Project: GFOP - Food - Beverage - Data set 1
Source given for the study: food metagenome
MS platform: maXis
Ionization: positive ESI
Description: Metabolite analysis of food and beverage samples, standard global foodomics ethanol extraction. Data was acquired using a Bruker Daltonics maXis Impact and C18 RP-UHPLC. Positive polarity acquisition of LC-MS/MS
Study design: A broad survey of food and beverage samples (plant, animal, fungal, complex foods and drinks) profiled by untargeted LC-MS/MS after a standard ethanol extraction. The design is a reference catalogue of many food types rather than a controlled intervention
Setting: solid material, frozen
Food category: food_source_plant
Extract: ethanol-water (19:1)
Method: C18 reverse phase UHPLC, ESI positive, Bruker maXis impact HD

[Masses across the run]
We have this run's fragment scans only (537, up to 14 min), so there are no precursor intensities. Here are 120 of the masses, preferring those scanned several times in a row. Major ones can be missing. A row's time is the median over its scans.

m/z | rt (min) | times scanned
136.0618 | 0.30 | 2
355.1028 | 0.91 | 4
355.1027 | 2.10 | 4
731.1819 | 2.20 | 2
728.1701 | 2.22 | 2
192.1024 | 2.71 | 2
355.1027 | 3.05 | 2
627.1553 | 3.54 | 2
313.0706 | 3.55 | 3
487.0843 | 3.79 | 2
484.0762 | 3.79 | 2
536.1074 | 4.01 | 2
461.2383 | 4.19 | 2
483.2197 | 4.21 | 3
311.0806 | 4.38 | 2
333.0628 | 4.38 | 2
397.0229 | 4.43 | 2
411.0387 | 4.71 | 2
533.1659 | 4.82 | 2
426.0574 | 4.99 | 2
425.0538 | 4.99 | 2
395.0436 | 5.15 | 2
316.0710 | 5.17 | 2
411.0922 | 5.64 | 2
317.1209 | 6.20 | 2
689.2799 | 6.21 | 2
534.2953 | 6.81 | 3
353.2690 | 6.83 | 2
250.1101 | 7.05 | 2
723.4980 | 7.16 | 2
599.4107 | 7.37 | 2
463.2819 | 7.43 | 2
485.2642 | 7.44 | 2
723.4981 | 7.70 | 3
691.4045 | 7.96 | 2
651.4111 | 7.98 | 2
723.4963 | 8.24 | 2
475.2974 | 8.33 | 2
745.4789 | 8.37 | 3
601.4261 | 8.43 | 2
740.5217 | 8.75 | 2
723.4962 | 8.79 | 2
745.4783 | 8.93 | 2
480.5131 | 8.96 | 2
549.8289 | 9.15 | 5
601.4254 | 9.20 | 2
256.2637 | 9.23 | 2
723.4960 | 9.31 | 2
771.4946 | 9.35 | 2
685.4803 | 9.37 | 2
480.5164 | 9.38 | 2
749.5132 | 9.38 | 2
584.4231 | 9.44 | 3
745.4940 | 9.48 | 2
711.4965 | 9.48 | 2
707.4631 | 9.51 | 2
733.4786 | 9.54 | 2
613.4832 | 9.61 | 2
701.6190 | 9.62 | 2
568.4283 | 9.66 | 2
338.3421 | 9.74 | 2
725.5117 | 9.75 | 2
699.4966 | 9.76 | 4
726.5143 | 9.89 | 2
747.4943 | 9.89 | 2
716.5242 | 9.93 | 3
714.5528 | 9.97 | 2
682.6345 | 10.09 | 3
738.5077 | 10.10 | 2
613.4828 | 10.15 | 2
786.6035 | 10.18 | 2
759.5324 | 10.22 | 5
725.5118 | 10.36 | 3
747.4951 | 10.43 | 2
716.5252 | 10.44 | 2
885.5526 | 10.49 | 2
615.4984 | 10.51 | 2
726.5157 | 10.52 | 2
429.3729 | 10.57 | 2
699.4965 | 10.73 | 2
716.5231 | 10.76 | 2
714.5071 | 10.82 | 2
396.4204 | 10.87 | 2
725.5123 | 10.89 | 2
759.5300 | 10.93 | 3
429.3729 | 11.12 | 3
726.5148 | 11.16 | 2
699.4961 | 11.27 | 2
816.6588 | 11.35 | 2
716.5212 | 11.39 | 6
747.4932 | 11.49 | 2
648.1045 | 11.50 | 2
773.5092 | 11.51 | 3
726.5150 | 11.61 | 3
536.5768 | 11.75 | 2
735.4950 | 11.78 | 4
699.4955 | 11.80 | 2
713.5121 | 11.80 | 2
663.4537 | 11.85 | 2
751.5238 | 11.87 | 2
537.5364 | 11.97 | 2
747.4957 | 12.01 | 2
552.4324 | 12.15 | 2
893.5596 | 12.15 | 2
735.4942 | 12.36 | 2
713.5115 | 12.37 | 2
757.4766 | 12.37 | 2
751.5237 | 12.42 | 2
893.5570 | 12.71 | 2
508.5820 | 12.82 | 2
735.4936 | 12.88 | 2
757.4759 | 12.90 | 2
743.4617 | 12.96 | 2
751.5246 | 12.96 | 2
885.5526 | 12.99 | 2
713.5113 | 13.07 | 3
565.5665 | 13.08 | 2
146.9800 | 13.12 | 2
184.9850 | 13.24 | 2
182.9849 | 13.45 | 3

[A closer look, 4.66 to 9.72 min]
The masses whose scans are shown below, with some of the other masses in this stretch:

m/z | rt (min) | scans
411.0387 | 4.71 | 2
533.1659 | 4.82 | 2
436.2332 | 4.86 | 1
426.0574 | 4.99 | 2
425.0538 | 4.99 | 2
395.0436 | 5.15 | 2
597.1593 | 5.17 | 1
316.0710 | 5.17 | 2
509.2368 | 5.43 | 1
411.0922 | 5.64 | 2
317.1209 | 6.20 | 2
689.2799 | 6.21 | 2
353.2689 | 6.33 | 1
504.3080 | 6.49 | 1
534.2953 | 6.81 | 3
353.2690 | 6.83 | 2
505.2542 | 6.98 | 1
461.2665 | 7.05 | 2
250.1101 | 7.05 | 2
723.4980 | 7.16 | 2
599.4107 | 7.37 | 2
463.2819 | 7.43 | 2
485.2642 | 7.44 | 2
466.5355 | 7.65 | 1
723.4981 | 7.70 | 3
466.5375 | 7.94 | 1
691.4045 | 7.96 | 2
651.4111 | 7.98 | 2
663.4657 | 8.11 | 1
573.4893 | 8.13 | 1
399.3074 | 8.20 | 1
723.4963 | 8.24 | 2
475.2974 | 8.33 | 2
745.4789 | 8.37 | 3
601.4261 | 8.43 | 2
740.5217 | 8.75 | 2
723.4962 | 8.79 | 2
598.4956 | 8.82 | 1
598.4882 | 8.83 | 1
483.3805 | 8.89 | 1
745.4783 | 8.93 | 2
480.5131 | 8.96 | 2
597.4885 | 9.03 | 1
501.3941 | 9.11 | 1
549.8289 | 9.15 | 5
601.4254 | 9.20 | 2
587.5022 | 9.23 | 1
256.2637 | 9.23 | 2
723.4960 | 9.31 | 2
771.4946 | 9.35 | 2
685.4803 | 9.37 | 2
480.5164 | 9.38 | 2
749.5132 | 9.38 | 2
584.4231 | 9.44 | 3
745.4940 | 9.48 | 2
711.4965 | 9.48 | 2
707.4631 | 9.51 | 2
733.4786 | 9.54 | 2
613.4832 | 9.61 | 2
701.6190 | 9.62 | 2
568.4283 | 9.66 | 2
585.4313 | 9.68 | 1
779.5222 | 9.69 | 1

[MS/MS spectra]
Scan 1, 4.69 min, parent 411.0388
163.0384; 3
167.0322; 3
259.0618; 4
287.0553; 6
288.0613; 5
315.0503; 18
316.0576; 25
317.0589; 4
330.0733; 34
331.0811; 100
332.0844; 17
[M+H]+ of C17H14O10S; a weak lead is Rhamnazin 3-O-sulfate, COc1cc(O)c2c(=O)c(OS(=O)(=O)O)c(-c3ccc(O)c(OC)c3)oc2c1 or something close to it. Confidence 0.51. Likely class: Flavonoids.
Peak assignments:
287.0553 C15H11O6+
315.0503 C16H11O7+
316.0576 C16H12O7+•
330.0733 C17H14O7+•
331.0811 C17H15O7+

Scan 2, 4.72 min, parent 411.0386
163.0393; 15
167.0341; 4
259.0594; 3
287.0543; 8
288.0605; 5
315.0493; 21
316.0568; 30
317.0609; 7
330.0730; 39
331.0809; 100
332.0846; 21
[M+H]+ of C17H14O10S; a weak lead is Rhamnazin 3-O-sulfate, COc1cc(O)c2c(=O)c(OS(=O)(=O)O)c(-c3ccc(O)c(OC)c3)oc2c1 or something close to it. Confidence 0.50. Likely class: Flavonoids.
Peak assignments:
163.0393 C9H7O3+
287.0543 C15H11O6+
315.0493 C16H11O7+
316.0568 C16H12O7+•
330.0730 C17H14O7+•
331.0809 C17H15O7+

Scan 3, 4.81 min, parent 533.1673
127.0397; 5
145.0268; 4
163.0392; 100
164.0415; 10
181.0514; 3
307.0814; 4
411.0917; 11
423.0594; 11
C26H29O12+; most likely C26H28O12 as [M+H]+. No structure assigned. Confidence 0.98. Likely class: Cinnamic acids and derivatives.
Peak assignments:
127.0397 C6H7O3+
163.0392 C9H7O3+
411.0917 C18H19O11+
Structure candidates for C26H28O12 [M+H]+, most likely first:
O=C(O)CC(=O)OCC1OC(OCCc2ccccc2)C(O)C(O)C1OC(=O)C=Cc1ccc(O)c(O)c1 (in silico) 11%
none of these 89%

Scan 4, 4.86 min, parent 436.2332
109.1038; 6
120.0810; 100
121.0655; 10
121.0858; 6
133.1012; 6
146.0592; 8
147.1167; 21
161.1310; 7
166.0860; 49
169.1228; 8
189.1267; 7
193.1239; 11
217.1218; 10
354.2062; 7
C23H34NO7+; most likely C23H33NO7 as [M+H]+. No structure assigned. Confidence 0.90. Likely class: Carboxylic acids and derivatives.
Peak assignments:
120.0810 C8H10N+
121.0655 C8H9O+
133.1012 C10H13+
146.0592 C9H8NO+
147.1167 C11H15+
166.0860 C9H12NO2+
169.1228 C10H17O2+
189.1267 C13H17O+
217.1218 C14H17O2+
354.2062 C22H28NO3+

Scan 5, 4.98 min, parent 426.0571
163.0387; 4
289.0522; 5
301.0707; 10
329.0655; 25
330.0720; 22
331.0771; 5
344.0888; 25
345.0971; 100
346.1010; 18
C18H17O10S+; most likely C18H16O10S as [M+H]+. No structure assigned. Confidence 0.79. Likely class: Flavonoids. What was isolated is the M+1 isotope of that ion.

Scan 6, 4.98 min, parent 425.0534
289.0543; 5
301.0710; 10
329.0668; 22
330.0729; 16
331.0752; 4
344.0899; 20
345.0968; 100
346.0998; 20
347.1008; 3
C18H17O10S+; most likely C18H16O10S as [M+H]+. No structure assigned. Confidence 0.88. Likely class: Flavonoids.
Peak assignments:
289.0543 C11H13O9+
301.0710 C16H13O6+
329.0668 C17H13O7+
330.0729 C17H14O7+•
344.0899 C18H16O7+•
345.0968 C18H17O7+

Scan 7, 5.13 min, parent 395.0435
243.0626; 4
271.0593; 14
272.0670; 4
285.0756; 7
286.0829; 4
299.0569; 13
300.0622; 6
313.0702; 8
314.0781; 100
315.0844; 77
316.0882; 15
C17H15O9S+; most likely C17H14O9S as [M+H]+. No structure assigned. Confidence 0.85.
Peak assignments:
271.0593 C15H11O5+
285.0756 C16H13O5+
313.0702 C17H13O6+
314.0781 C17H14O6+•

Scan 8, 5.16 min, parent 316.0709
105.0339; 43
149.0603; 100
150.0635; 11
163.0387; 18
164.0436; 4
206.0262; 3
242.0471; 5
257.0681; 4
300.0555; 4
Unassigned.

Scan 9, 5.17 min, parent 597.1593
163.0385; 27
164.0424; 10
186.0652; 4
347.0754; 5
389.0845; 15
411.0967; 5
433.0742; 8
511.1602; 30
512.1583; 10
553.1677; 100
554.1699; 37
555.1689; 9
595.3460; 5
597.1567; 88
C28H30NaO13+; most likely C28H30O13 as [M+Na]+. No structure assigned. Confidence 0.94. Likely class: Organooxygen compounds.
Peak assignments:
163.0385 C9H7O3+
347.0754 C17H15O8+
389.0845 C17H18NaO9+
433.0742 C18H18NaO11+
511.1602 C27H27O10+
553.1677 C27H30NaO11+
597.1567 C28H30NaO13+ precursor

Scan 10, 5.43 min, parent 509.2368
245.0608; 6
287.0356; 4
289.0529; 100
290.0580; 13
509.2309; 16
C24H38NaO10+; most likely C24H38O10 as [M+Na]+. No structure assigned. Confidence 0.96.
Peak assignments:
289.0529 C9H14NaO9+
509.2309 C24H38NaO10+ precursor

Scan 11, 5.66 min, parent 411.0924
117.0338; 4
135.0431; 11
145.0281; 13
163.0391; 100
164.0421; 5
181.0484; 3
Ion formula C18H19O11+; adduct and structure open. Confidence 0.99.
Peak assignments:
117.0338 C8H5O+
135.0431 C8H7O2+
145.0281 C9H5O2+
163.0391 C9H7O3+

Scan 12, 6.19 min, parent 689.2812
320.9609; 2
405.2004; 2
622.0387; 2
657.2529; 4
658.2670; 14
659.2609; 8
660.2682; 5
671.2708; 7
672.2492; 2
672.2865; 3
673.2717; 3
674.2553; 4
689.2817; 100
Losses from the precursor: H2O to 671.2708, CH4O to 657.2529.

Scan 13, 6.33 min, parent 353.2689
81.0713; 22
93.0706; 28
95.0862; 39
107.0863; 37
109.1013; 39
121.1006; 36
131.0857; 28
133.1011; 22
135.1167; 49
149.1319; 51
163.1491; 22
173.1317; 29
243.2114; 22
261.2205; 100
Ion formula C21H37O4+; adduct and structure open. Confidence 1.00. Likely class: Fatty Acyls.
Peak assignments:
93.0706 C7H9+
95.0862 C7H11+
107.0863 C8H11+
109.1013 C8H13+
121.1006 C9H13+
131.0857 C10H11+
133.1011 C10H13+
135.1167 C10H15+
149.1319 C11H17+
163.1491 C12H19+
173.1317 C13H17+
243.2114 C18H27+
261.2205 C18H29O+

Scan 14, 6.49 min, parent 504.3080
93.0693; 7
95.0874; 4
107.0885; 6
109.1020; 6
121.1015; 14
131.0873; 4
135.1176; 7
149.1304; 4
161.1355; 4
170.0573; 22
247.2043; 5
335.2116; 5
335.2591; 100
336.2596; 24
C25H47NO7P+; most likely C25H46NO7P as [M+H]+. No structure assigned. Confidence 0.72.
Peak assignments:
93.0693 C7H9+
109.1020 C8H13+
121.1015 C9H13+
135.1176 C10H15+
170.0573 C4H13NO4P+
335.2591 C21H35O3+

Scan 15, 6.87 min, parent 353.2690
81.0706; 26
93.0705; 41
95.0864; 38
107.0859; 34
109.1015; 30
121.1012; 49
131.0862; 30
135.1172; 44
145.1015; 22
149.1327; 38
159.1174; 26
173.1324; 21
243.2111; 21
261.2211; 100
Ion formula C21H37O4+; adduct and structure open. Confidence 1.00. Likely class: Fatty Acyls.
Peak assignments:
81.0706 C6H9+
93.0705 C7H9+
95.0864 C7H11+
107.0859 C8H11+
109.1015 C8H13+
121.1012 C9H13+
131.0862 C10H11+
135.1172 C10H15+
145.1015 C11H13+
149.1327 C11H17+
159.1174 C12H15+
173.1324 C13H17+
243.2111 C18H27+
261.2211 C18H29O+

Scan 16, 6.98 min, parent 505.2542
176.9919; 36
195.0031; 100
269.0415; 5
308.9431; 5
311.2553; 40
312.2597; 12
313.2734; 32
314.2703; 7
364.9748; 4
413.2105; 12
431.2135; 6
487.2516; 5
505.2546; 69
C22H43NaO9P+; most likely C22H43O9P as [M+Na]+. No structure assigned. Confidence 0.99. Likely class: Glycerophospholipids.
Peak assignments:
176.9919 C3H7NaO5P+
195.0031 C3H9NaO6P+
311.2553 C17H36NaO3+
313.2734 C19H37O3+
505.2546 C22H43NaO9P+ precursor

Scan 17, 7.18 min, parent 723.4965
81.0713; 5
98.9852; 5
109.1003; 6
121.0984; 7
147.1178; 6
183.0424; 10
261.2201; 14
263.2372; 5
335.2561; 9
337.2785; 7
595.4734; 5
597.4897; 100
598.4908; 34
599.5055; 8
Tentative composition C41H72O8P+. Another ion of the same compound would help confirm this. Confidence 0.79.
Peak assignments:
109.1003 C8H13+
147.1178 C11H15+
183.0424 C5H12O5P+
263.2372 C18H31O+
595.4734 C39H63O4+
597.4897 C39H65O4+
599.5055 C39H67O4+

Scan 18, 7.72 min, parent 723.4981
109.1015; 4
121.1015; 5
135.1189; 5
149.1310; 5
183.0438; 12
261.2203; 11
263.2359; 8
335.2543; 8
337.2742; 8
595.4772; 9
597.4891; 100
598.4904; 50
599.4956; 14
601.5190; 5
C41H72O8P+; most likely C41H71O8P as [M+H]+. No structure assigned. Confidence 0.99.
Peak assignments:
109.1015 C8H13+
121.1015 C9H13+
183.0438 C12H7O2+
261.2203 C18H29O+
263.2359 C18H31O+
337.2742 C21H37O3+
597.4891 C39H65O4+
601.5190 C39H69O4+

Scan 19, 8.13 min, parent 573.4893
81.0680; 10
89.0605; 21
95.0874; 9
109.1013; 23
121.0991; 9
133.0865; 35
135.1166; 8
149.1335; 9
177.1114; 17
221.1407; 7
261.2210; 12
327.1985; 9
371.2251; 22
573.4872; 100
Tentative composition C37H65O4+. This spectrum alone may not be enough to confirm it. Confidence 0.66.
Peak assignments:
109.1013 C8H13+
135.1166 C10H15+
261.2210 C18H29O+
573.4872 C37H65O4+ precursor

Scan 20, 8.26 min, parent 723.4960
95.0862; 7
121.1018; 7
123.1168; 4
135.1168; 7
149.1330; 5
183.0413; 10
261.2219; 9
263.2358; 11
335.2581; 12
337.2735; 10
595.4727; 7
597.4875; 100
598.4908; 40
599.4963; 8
C41H72O8P+; most likely C41H71O8P as [M+H]+. No structure assigned. Confidence 0.99.
Peak assignments:
95.0862 C7H11+
121.1018 C9H13+
123.1168 C9H15+
135.1168 C10H15+
149.1330 C11H17+
183.0413 C5H12O5P+
261.2219 C18H29O+
335.2581 C21H35O3+
337.2735 C21H37O3+
595.4727 C39H63O4+

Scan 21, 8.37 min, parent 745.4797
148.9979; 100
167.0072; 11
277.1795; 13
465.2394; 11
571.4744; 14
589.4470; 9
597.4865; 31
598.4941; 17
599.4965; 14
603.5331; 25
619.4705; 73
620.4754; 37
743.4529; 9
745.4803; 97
C41H71NaO8P+; most likely C41H71O8P as [M+Na]+. No structure assigned. Confidence 0.92. Likely class: Glycerophospholipids.
Peak assignments:
148.9979 C2H7NaO4P+
167.0072 C2H9NaO5P+
277.1795 C17H25O3+
465.2394 C25H38O6P+
603.5331 C39H71O4+
745.4803 C41H71NaO8P+ precursor

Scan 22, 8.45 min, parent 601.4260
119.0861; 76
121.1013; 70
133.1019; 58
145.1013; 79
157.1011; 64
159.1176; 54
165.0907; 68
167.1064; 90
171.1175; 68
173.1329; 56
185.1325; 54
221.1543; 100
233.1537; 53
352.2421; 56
Ion formula C40H57O4+; adduct and structure open. Confidence 1.00. Likely class: Prenol lipids.
Peak assignments:
119.0861 C9H11+
121.1013 C9H13+
133.1019 C10H13+
145.1013 C11H13+
157.1011 C12H13+
159.1176 C12H15+
165.0907 C10H13O2+
167.1064 C10H15O2+
171.1175 C13H15+
173.1329 C13H17+
185.1325 C14H17+
221.1543 C14H21O2+
233.1537 C15H21O2+

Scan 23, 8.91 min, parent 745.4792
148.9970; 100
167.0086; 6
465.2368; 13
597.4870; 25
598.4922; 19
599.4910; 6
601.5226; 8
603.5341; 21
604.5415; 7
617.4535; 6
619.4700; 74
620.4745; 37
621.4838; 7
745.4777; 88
C41H71NaO8P+; most likely C41H71O8P as [M+Na]+. No structure assigned. Confidence 0.94. Likely class: Glycerophospholipids.
Peak assignments:
148.9970 C2H7NaO4P+
167.0086 C2H9NaO5P+
465.2368 C23H39NaO6P+
598.4922 C37H67NaO4+•
603.5341 C39H71O4+
621.4838 C39H66NaO4+
745.4777 C41H71NaO8P+ precursor

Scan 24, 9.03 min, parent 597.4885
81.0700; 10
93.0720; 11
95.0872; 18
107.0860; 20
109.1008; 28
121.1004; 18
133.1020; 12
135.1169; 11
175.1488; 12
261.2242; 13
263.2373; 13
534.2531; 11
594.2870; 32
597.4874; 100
Tentative composition C39H65O4+.

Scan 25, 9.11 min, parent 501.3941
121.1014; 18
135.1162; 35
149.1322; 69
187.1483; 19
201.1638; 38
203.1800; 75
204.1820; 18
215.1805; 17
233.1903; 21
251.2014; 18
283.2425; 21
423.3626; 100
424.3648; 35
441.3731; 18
Ion formula C32H53O4+; adduct and structure open. Confidence 1.00. Likely class: Prenol lipids.
Peak assignments:
121.1014 C9H13+
135.1162 C10H15+
149.1322 C11H17+
187.1483 C14H19+
201.1638 C15H21+
203.1800 C15H23+
233.1903 C16H25O+
251.2014 C16H27O2+
283.2425 C21H31+
423.3626 C30H47O+
441.3731 C30H49O2+

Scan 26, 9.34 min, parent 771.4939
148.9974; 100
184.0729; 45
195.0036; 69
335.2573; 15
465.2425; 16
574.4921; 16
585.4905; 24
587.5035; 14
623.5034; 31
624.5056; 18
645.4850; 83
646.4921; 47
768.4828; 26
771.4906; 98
Not annotated.

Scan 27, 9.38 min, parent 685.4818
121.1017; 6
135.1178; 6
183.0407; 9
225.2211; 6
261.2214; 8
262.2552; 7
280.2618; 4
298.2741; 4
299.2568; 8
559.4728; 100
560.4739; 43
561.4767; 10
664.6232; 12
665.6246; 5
[M+H]+ of C38H69O8P; a weak lead is CCC=CCC=CCC=CCCCCCCCC(=O)OC(COC(=O)CCCCCCCCCCCCCC)COP(=O)(O)OCC or something close to it. Confidence 0.53. Likely class: Glycerophospholipids.
Peak assignments:
121.1017 C9H13+
135.1178 C10H15+
183.0407 C5H12O5P+
225.2211 C15H29O+
261.2214 C18H29O+
559.4728 C36H63O4+
Structure candidates for C38H69O8P [M+H]+, most likely first:
CCC=CCC=CCC=CCCCCCCCC(=O)OC(COC(=O)CCCCCCCCCCCCCC)COP(=O)(O)OCC 32%
none of these 68%

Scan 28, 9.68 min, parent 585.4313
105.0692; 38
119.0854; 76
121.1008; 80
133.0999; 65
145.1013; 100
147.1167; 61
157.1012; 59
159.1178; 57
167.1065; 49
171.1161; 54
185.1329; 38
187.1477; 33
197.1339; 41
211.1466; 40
C40H56O3, [M+H]+: Antheraxanthin or an isomer (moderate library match). CC(C=CC=C(C)C=CC1=C(C)CC(O)CC1(C)C)=CC=CC=C(C)C=CC=C(C)C=CC12OC1(C)CC(O)CC2(C)C. Class: Lipids and lipid-like molecules > Prenol lipids.
Peak assignments:
105.0692 C8H9+
119.0854 C9H11+
121.1008 C9H13+
145.1013 C11H13+
147.1167 C11H15+
157.1012 C12H13+
159.1178 C12H15+
171.1161 C13H15+
185.1329 C14H17+
187.1477 C14H19+

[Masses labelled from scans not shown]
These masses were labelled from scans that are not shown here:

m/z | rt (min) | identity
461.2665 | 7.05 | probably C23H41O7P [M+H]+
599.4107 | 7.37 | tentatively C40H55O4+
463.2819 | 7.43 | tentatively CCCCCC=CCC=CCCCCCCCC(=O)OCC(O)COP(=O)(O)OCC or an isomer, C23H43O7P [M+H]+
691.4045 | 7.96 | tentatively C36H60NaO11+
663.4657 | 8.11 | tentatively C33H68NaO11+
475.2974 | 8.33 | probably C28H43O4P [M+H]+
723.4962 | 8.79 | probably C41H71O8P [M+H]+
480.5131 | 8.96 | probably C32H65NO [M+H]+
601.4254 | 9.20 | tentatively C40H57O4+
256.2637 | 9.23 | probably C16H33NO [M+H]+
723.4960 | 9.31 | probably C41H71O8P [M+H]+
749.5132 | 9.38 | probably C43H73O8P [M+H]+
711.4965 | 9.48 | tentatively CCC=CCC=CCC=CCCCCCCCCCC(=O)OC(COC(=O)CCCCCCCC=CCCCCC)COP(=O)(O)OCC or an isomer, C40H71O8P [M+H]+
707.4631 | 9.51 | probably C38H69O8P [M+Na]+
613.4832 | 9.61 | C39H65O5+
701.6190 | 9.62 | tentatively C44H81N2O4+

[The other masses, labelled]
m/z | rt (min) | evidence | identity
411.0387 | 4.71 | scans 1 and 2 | tentatively Rhamnazin 3-O-sulfate or an isomer, C17H14O10S [M+H]+
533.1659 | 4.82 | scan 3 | probably C26H28O12 [M+H]+
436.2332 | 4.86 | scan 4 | probably C23H33NO7 [M+H]+
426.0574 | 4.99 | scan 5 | perhaps an isotope peak of C18H17O10S+
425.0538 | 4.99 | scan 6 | probably C18H16O10S [M+H]+
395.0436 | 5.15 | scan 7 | probably C17H14O9S [M+H]+
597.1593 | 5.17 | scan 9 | probably C28H30O13 [M+Na]+
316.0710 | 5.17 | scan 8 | unassigned
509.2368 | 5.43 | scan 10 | probably C24H38O10 [M+Na]+
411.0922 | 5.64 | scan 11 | C18H19O11+
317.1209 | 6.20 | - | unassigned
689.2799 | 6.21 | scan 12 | unassigned
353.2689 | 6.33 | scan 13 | C21H37O4+
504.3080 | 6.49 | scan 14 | probably C25H46NO7P [M+H]+
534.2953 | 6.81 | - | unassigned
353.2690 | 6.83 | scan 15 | C21H37O4+
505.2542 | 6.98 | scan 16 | probably C22H43O9P [M+Na]+
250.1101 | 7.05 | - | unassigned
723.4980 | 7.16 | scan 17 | tentatively C41H72O8P+
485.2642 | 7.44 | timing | probably [M+Na]+ of the molecule that gives 463.2819 (tentatively CCCCCC=CCC=CCCCCCCCC(=O)OCC(O)COP(=O)(O)OCC or an isomer)
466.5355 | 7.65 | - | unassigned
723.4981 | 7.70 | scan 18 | probably C41H71O8P [M+H]+
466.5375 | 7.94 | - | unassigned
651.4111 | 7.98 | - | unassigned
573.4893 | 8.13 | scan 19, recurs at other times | tentatively C37H65O4+ (perhaps background, or a peak's tail)
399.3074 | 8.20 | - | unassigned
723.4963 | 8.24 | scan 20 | probably C41H71O8P [M+H]+
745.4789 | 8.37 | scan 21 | probably C41H71O8P [M+Na]+
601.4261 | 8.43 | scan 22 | C40H57O4+
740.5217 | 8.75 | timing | probably [M+NH4]+ of the molecule that gives 723.4962 (C41H71O8P)
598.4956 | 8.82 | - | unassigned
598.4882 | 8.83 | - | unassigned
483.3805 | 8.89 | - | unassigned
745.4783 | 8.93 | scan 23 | probably C41H71O8P [M+Na]+
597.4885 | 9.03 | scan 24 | tentatively C39H65O4+
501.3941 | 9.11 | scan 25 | C32H53O4+
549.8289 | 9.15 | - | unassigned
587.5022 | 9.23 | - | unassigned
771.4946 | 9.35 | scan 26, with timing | probably [M+Na]+ of the molecule that gives 749.5132 (C43H73O8P)
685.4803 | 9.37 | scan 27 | tentatively CCC=CCC=CCC=CCCCCCCCC(=O)OC(COC(=O)CCCCCCCCCCCCCC)COP(=O)(O)OCC or an isomer, C38H69O8P [M+H]+
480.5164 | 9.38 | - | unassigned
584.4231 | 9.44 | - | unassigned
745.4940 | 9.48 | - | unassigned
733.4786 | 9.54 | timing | probably [M+Na]+ of the molecule that gives 711.4965 (C40H71O8P)
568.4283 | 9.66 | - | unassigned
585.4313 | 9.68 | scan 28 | tentatively Antheraxanthin or an isomer, C40H56O3 [M+H]+
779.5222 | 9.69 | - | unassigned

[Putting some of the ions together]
- At 7.43 min, 2 masses probably come from one molecule, tentatively CCCCCC=CCC=CCCCCCCCC(=O)OCC(O)COP(=O)(O)OCC or an isomer (C23H43O7P): 463.2819 [M+H]+ and 485.2642 [M+Na]+.
- At 8.79 min, 2 masses probably come from one molecule, C41H71O8P: 723.4962 [M+H]+ and 740.5217 [M+NH4]+.
- At 9.38 min, 2 masses probably come from one molecule, C43H73O8P: 749.5132 [M+H]+ and 771.4946 [M+Na]+.
- At 9.48 min, 2 masses probably come from one molecule, tentatively CCC=CCC=CCC=CCCCCCCCCCC(=O)OC(COC(=O)CCCCCCCC=CCCCCC)COP(=O)(O)OCC or an isomer (C40H71O8P): 711.4965 [M+H]+ and 733.4786 [M+Na]+.